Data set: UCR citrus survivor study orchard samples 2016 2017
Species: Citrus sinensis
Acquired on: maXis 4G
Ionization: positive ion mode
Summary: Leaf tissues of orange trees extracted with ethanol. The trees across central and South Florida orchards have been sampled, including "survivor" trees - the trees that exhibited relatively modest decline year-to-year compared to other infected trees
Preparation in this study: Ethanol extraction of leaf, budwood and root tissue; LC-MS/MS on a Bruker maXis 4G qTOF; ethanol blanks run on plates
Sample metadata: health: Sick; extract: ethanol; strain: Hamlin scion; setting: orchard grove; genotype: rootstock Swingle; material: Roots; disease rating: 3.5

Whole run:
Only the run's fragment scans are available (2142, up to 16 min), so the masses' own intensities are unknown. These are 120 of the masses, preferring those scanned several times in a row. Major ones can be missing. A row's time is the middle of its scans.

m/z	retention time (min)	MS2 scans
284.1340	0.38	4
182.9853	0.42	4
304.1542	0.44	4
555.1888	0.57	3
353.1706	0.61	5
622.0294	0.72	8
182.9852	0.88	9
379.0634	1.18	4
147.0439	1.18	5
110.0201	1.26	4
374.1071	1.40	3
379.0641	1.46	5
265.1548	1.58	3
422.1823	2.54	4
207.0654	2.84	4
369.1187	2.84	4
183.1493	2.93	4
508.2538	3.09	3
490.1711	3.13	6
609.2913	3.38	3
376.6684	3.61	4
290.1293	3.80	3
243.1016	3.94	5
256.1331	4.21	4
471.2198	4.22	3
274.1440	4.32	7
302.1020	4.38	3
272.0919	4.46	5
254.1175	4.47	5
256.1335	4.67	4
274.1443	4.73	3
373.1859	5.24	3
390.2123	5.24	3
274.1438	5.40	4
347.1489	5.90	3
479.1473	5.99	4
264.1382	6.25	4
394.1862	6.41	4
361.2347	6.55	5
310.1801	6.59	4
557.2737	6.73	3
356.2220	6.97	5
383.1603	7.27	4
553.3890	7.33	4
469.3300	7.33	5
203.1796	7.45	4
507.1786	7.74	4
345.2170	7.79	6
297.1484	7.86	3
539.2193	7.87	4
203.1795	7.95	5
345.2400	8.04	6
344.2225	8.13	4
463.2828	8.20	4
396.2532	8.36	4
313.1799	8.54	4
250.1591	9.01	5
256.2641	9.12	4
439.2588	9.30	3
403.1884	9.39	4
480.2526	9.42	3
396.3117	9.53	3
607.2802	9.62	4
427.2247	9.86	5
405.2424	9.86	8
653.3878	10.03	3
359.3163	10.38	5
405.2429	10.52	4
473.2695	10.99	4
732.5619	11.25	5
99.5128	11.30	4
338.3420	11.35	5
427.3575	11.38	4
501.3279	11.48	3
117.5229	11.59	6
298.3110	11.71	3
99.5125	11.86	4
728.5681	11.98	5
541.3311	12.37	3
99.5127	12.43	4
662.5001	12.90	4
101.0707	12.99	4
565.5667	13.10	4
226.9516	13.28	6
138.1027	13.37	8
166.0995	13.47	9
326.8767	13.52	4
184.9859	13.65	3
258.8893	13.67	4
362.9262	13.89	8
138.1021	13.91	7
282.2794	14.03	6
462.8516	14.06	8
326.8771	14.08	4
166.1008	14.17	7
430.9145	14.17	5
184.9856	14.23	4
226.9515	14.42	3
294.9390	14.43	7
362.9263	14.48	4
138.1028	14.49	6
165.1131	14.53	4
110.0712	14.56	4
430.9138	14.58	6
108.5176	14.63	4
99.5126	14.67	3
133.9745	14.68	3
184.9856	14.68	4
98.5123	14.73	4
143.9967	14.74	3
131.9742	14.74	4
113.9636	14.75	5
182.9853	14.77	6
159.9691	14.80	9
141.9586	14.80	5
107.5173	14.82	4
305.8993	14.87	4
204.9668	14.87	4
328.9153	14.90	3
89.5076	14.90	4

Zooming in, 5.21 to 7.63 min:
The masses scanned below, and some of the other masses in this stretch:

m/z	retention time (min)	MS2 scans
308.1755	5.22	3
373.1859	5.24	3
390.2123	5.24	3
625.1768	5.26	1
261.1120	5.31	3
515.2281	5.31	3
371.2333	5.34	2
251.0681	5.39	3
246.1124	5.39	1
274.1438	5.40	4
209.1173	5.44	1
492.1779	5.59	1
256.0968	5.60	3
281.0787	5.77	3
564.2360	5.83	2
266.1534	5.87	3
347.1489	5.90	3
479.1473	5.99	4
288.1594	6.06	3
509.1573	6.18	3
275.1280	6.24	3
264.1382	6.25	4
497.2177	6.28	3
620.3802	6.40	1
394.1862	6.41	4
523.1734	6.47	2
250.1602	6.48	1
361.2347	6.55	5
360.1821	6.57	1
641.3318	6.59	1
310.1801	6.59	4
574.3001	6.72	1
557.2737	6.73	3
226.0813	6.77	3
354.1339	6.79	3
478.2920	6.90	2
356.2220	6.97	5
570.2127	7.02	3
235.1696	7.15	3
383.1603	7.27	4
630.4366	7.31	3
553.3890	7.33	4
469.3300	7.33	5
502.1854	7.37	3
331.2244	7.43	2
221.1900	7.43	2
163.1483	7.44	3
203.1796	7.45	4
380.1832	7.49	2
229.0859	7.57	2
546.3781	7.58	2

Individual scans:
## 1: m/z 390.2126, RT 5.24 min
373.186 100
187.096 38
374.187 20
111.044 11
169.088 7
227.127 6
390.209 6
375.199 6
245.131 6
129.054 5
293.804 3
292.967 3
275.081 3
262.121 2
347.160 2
Ion C18H32NO8+, likely [M+NH4]+ of C18H28O8; structure open.
Candidates for C18H28O8 [M+NH4]+, with the chance of each:
- O=C1CCCCC(=O)OCCCOC(=O)CCCCC(=O)OCCCO1 (in silico) (0.09)
- CC1COC(=O)CCCCC(=O)OC(C)COC(=O)CCCCC(=O)O1 (in silico) (0.05)
- CC1COC(=O)CCCCC(=O)OCC(C)OC(=O)CCCCC(=O)O1 (in silico) (0.03)
- something else (0.83)
Peak formulas, by exact mass:
- 111.044 = C6H7O2+
- 129.054 = C6H9O3+
- 187.096 = C9H15O4+
- 227.127 = C12H19O4+
- 373.186 = C18H29O8+ loss of NH3
- 390.209 = C18H32NO8+ precursor

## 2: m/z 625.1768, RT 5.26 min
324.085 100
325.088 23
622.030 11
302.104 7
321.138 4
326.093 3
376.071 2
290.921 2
The ion is C32H30N2NaO10+.
Peak formulas, by exact mass:
- 302.104 = C16H16NO5+

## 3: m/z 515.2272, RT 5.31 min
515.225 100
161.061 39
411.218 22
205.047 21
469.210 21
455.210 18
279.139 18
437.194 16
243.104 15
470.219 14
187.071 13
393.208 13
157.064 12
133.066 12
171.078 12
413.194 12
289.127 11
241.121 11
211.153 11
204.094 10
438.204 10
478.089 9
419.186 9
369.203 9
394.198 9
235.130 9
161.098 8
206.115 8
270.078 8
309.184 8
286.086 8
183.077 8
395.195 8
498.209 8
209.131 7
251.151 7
Best ion formula, uncertain: C28H35O9+.
Peak formulas, by exact mass:
- 133.066 = C9H9O+
- 157.064 = C11H9O+
- 161.061 = C10H9O2+
- 209.131 = C16H17+
- 241.121 = C16H17O2+
- 243.104 = C15H15O3+
- 251.151 = C11H23O6+
- 279.139 = C19H19O2+
- 289.127 = C13H21O7+
- 309.184 = C21H25O2+
- 369.203 = C23H29O4+
- 393.208 = C25H29O4+
- 411.218 = C25H31O5+
- 413.194 = C24H29O6+
- 419.186 = C26H27O5+
- 437.194 = C26H29O6+ loss of C2H6O3
- 455.210 = C26H31O7+ loss of C2H4O2
- 515.225 = C28H35O9+ precursor

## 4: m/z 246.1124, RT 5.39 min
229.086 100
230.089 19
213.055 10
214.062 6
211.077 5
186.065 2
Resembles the [M+NH4]+ spectrum of Luvangetin (COc1c2c(cc3ccc(=O)oc13)C=CC(C)(C)O2, m/z 276.1230); the precursor differs by -CH2O. That gives C14H12O3 ([M+NH4]+). The scaffold is a hypothesis.
Peak formulas, by exact mass:
- 229.086 = C14H13O3+ loss of NH3

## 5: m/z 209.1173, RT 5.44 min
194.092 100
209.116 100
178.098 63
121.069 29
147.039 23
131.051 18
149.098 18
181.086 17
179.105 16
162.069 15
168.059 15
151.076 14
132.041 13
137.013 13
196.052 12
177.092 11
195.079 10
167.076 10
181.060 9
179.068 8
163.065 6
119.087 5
Ion C12H17O3+, likely [M+H]+ of C12H16O3; structure open.

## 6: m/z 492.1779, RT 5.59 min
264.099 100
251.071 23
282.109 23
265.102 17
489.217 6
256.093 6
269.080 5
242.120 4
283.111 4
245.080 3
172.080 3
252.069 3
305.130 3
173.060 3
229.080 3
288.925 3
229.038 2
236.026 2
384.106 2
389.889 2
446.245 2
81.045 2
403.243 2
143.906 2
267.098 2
Ranked ion formulas (unconfirmed): C24H31NO8P+, score 0.10. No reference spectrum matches.

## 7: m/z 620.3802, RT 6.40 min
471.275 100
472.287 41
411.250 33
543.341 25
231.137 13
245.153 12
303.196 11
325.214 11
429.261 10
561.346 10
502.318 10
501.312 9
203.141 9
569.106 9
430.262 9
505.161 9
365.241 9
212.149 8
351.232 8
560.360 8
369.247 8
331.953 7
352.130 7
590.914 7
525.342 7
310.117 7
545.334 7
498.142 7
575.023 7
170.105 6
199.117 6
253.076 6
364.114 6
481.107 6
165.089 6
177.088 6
Ranked ion formulas (unconfirmed): C34H54NO9+, score 0.21. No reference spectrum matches.

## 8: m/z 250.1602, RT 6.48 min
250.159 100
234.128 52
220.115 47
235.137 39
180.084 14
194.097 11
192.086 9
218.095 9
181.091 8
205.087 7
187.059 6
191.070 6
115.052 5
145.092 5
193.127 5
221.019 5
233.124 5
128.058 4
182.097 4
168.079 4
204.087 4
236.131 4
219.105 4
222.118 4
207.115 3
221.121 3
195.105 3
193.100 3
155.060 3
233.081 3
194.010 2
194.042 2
Best ion formula, uncertain: C18H20N+. A better scan would help confirm this.

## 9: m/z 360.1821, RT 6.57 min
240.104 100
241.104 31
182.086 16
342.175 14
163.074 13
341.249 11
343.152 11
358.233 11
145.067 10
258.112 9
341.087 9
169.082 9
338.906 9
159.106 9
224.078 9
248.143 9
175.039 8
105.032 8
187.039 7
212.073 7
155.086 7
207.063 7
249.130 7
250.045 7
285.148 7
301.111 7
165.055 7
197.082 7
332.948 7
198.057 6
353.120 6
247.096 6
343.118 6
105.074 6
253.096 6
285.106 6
Ion C20H26NO5+, likely [M+H]+ of C20H25NO5; structure open. A better scan would help confirm this.
Peak formulas, by exact mass:
- 105.032 = C7H5O+
- 155.086 = C12H11+
- 163.074 = C10H11O2+
- 165.055 = C9H9O3+
- 175.039 = C10H7O3+
- 187.039 = C11H7O3+
- 197.082 = C10H13O4+
- 198.057 = C12H8NO2+
- 212.073 = C13H10NO2+
- 240.104 = C15H14NO2+
- 247.096 = C14H15O4+
- 248.143 = C18H18N+
- 258.112 = C15H16NO3+
- 285.148 = C18H21O3+ loss of C2H5NO2
- 343.152 = C20H23O5+ loss of NH3

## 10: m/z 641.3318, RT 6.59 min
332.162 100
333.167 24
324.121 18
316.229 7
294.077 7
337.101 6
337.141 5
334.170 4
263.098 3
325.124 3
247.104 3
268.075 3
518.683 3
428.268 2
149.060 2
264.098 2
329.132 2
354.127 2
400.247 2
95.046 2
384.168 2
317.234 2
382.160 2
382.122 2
[2M+Na]+ of C20H23NO2; best candidate, uncertain: Hortiamide, CC(C)=CCOc1ccc(CCNC(=O)c2ccccc2)cc1. Class: Benzene and substituted derivatives. This ion alone may not settle the call.
Peak formulas, by exact mass:
- 294.077 = C17H12NO4+
- 316.229 = C20H30NO2+

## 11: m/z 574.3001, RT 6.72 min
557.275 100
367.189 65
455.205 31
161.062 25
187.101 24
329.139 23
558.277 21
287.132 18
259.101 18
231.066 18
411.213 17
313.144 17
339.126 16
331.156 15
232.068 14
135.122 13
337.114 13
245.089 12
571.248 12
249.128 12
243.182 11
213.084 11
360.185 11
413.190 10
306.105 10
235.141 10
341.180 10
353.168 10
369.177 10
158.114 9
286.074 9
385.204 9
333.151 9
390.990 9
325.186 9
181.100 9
Best ion formula, uncertain: C31H44NO9+. This ion alone may not settle the call.
Peak formulas, by exact mass:
- 231.066 = C13H11O4+
- 232.068 = C5H14NO9+
- 245.089 = C7H17O9+
- 249.128 = C18H17O+
- 259.101 = C8H19O9+
- 287.132 = C10H23O9+
- 313.144 = C19H21O4+
- 325.186 = C14H29O8+
- 329.139 = C19H21O5+
- 331.156 = C19H23O5+
- 339.126 = C20H19O5+
- 341.180 = C14H29O9+
- 367.189 = C23H27O4+
- 385.204 = C23H29O5+
- 455.205 = C26H31O7+
- 557.275 = C31H41O9+ loss of NH3

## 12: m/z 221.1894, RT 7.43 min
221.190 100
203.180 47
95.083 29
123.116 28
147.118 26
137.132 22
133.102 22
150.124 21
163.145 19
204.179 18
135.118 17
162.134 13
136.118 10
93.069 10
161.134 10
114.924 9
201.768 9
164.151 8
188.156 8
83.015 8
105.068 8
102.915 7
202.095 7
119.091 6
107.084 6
The ion is C15H25O+.
Peak formulas, by exact mass:
- 93.069 = C7H9+
- 123.116 = C9H15+ loss of C6H10O
- 133.102 = C10H13+ loss of C5H12O
- 135.118 = C10H15+ loss of C5H10O
- 137.132 = C10H17+ loss of C5H8O
- 147.118 = C11H15+ loss of C4H10O
- 161.134 = C12H17+ loss of C3H8O
- 203.180 = C15H23+ loss of H2O
- 221.190 = C15H25O+ precursor

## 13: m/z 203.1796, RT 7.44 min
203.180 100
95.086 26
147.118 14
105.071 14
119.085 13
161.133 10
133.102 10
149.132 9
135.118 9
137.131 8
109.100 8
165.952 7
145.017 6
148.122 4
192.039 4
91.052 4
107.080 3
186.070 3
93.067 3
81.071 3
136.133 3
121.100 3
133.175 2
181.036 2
The ion is C15H23+.
Peak formulas, by exact mass:
- 81.071 = C6H9+
- 95.086 = C7H11+
- 105.071 = C8H9+ loss of C7H14
- 109.100 = C8H13+ loss of C7H10
- 119.085 = C9H11+ loss of C6H12
- 121.100 = C9H13+ loss of C6H10
- 133.102 = C10H13+ loss of C5H10
- 135.118 = C10H15+ loss of C5H8
- 147.118 = C11H15+ loss of C4H8
- 149.132 = C11H17+ loss of C4H6
- 161.133 = C12H17+ loss of C3H6
- 203.180 = C15H23+ precursor

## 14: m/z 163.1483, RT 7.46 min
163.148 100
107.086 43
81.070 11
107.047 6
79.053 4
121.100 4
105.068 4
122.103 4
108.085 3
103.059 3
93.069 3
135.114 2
The ion is C12H19+.
Peak formulas, by exact mass:
- 79.053 = C6H7+ loss of C6H12
- 81.070 = C6H9+ loss of C6H10
- 93.069 = C7H9+ loss of C5H10
- 107.086 = C8H11+ loss of C4H8
- 121.100 = C9H13+ loss of C3H6
- 163.148 = C12H19+ precursor

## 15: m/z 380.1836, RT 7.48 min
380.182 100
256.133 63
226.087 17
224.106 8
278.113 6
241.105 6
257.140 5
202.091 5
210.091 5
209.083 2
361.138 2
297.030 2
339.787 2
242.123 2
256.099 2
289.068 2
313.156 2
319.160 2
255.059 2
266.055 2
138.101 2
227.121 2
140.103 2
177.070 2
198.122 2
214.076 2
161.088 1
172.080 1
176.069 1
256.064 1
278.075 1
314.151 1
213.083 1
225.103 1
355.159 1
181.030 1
Ion C21H27NNaO4+, likely [M+Na]+ of C21H27NO4; structure open. Class: Quinolines and derivatives.
Peak formulas, by exact mass:
- 226.087 = C14H12NO2+
- 256.133 = C16H18NO2+
- 278.113 = C16H17NNaO2+
- 380.182 = C21H27NNaO4+ precursor

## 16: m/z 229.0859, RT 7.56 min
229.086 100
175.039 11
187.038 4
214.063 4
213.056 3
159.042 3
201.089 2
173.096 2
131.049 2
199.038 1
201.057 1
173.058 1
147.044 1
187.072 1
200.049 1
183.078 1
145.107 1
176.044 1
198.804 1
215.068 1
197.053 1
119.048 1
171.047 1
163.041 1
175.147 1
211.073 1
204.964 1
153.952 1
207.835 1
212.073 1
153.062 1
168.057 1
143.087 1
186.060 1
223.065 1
Ion C14H13O3+, likely [M+H]+ of C14H12O3; structure open.
Candidates for C14H12O3 [M+H]+, with the chance of each:
- Seselin, CC1(C)C=Cc2c(ccc3ccc(=O)oc23)O1 (0.19)
- Xanthyletin, CC1(C)C=Cc2cc3ccc(=O)oc3cc2O1 (0.11)
- something else (0.70)
Peak formulas, by exact mass:
- 119.048 = C8H7O+
- 131.049 = C9H7O+ loss of C5H6O2
- 147.044 = C9H7O2+ loss of C5H6O
- 173.096 = C12H13O+ loss of C2O2
- 175.039 = C10H7O3+ loss of C4H6
- 187.038 = C11H7O3+ loss of C3H6
- 199.038 = C12H7O3+ loss of C2H6
- 201.089 = C13H13O2+ loss of CO
- 213.056 = C13H9O3+ loss of CH4
- 229.086 = C14H13O3+ precursor

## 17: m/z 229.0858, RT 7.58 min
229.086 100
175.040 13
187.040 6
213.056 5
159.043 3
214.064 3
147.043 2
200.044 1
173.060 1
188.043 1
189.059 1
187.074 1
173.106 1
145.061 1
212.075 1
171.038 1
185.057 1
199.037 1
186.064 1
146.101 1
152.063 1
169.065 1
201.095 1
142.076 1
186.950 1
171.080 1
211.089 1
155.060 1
The ion is C14H13O3+.
Peak formulas, by exact mass:
- 147.043 = C9H7O2+ loss of C5H6O
- 159.043 = C10H7O2+ loss of C4H6O
- 169.065 = C12H9O+ loss of C2H4O2
- 173.060 = C11H9O2+ loss of C3H4O
- 175.040 = C10H7O3+ loss of C4H6
- 187.040 = C11H7O3+ loss of C3H6
- 187.074 = C12H11O2+ loss of C2H2O
- 199.037 = C12H7O3+ loss of C2H6
- 213.056 = C13H9O3+ loss of CH4
- 229.086 = C14H13O3+ precursor

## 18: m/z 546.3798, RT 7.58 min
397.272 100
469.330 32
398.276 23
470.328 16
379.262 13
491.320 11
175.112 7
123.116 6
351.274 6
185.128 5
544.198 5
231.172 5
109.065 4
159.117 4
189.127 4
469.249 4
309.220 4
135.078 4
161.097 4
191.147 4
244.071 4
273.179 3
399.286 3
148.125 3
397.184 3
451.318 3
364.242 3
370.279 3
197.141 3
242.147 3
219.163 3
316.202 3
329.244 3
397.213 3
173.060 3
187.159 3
Ion C32H52NO6+, likely [M+NH4]+ of C32H48O6; structure open.
Peak formulas, by exact mass:
- 109.065 = C7H9O+
- 123.116 = C9H15+
- 159.117 = C12H15+
- 175.112 = C12H15O+
- 189.127 = C13H17O+
- 231.172 = C16H23O+
- 309.220 = C22H29O+
- 351.274 = C18H39O6+
- 397.272 = C26H37O3+
- 469.330 = C30H45O4+ loss of C2H7NO2
- 470.328 = C29H44NO4+ loss of C3H8O2

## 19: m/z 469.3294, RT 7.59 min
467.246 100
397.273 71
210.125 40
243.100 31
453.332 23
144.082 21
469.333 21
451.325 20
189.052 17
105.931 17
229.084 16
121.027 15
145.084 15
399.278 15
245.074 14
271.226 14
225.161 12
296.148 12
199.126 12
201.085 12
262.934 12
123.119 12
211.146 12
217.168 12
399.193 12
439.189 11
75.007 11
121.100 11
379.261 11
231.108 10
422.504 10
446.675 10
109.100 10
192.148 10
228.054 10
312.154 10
Best ion formula, uncertain: C30H45O4+. A better scan would help confirm this. Some main peaks are unassigned, so the spectrum may be mixed.

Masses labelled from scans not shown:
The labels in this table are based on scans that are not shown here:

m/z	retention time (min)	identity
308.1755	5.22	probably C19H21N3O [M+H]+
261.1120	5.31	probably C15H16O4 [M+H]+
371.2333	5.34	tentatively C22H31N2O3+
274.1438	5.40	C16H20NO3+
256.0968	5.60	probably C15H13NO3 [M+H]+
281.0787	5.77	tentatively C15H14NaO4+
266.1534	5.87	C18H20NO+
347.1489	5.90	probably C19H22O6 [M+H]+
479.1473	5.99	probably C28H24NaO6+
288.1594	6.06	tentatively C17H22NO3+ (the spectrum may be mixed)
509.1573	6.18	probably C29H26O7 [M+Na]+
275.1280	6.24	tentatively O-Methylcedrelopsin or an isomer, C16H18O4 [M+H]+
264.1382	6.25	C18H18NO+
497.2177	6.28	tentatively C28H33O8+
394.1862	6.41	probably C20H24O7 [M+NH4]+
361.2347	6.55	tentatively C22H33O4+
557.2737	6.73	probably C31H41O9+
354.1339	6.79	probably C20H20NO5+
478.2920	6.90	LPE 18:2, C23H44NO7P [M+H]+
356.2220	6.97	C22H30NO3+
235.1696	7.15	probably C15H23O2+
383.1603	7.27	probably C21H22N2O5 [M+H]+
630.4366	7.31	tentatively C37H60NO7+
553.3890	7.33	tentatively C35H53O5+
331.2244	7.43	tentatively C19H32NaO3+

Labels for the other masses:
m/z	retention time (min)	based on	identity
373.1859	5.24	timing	probably [M+H]+ of the molecule that gives 390.2123 (C18H28O8)
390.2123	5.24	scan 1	probably C18H28O8 [M+NH4]+
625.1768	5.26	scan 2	C32H30N2NaO10+
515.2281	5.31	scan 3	tentatively C28H35O9+
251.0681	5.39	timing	probably [M+Na]+ of the molecule that gives 246.1124 (C14H12O3)
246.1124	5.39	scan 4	probably C14H12O3 [M+NH4]+
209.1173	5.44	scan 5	probably C12H16O3 [M+H]+
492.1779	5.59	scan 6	unlabelled
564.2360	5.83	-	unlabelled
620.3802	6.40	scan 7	unlabelled
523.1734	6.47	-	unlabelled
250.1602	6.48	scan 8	tentatively C18H20N+
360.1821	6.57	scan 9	probably C20H25NO5 [M+H]+
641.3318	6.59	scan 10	tentatively Hortiamide, C20H23NO2 [2M+Na]+
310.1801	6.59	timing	probably [M+H]+ of the molecule that gives 641.3318 (tentatively Hortiamide)
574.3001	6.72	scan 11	tentatively C31H44NO9+
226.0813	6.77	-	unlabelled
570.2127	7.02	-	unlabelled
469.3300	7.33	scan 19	tentatively C30H45O4+ (the spectrum may be mixed)
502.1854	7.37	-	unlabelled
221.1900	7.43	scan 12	C15H25O+
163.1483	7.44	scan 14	C12H19+
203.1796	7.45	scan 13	C15H23+
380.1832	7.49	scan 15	probably C21H27NO4 [M+Na]+
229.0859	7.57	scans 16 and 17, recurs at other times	probably C14H12O3 [M+H]+ (perhaps background, or a peak's tail)
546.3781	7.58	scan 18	probably C32H48O6 [M+NH4]+

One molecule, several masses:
- At 5.24 min, 2 masses probably come from one molecule, C18H28O8: 390.2123 [M+NH4]+ and 373.1859 [M+H]+.
- At 5.39 min, 2 masses probably come from one molecule, C14H12O3: 246.1124 [M+NH4]+ and 251.0681 [M+Na]+.
- At 6.59 min, 2 masses probably come from one molecule, tentatively Hortiamide (C20H23NO2): 641.3318 [2M+Na]+ and 310.1801 [M+H]+.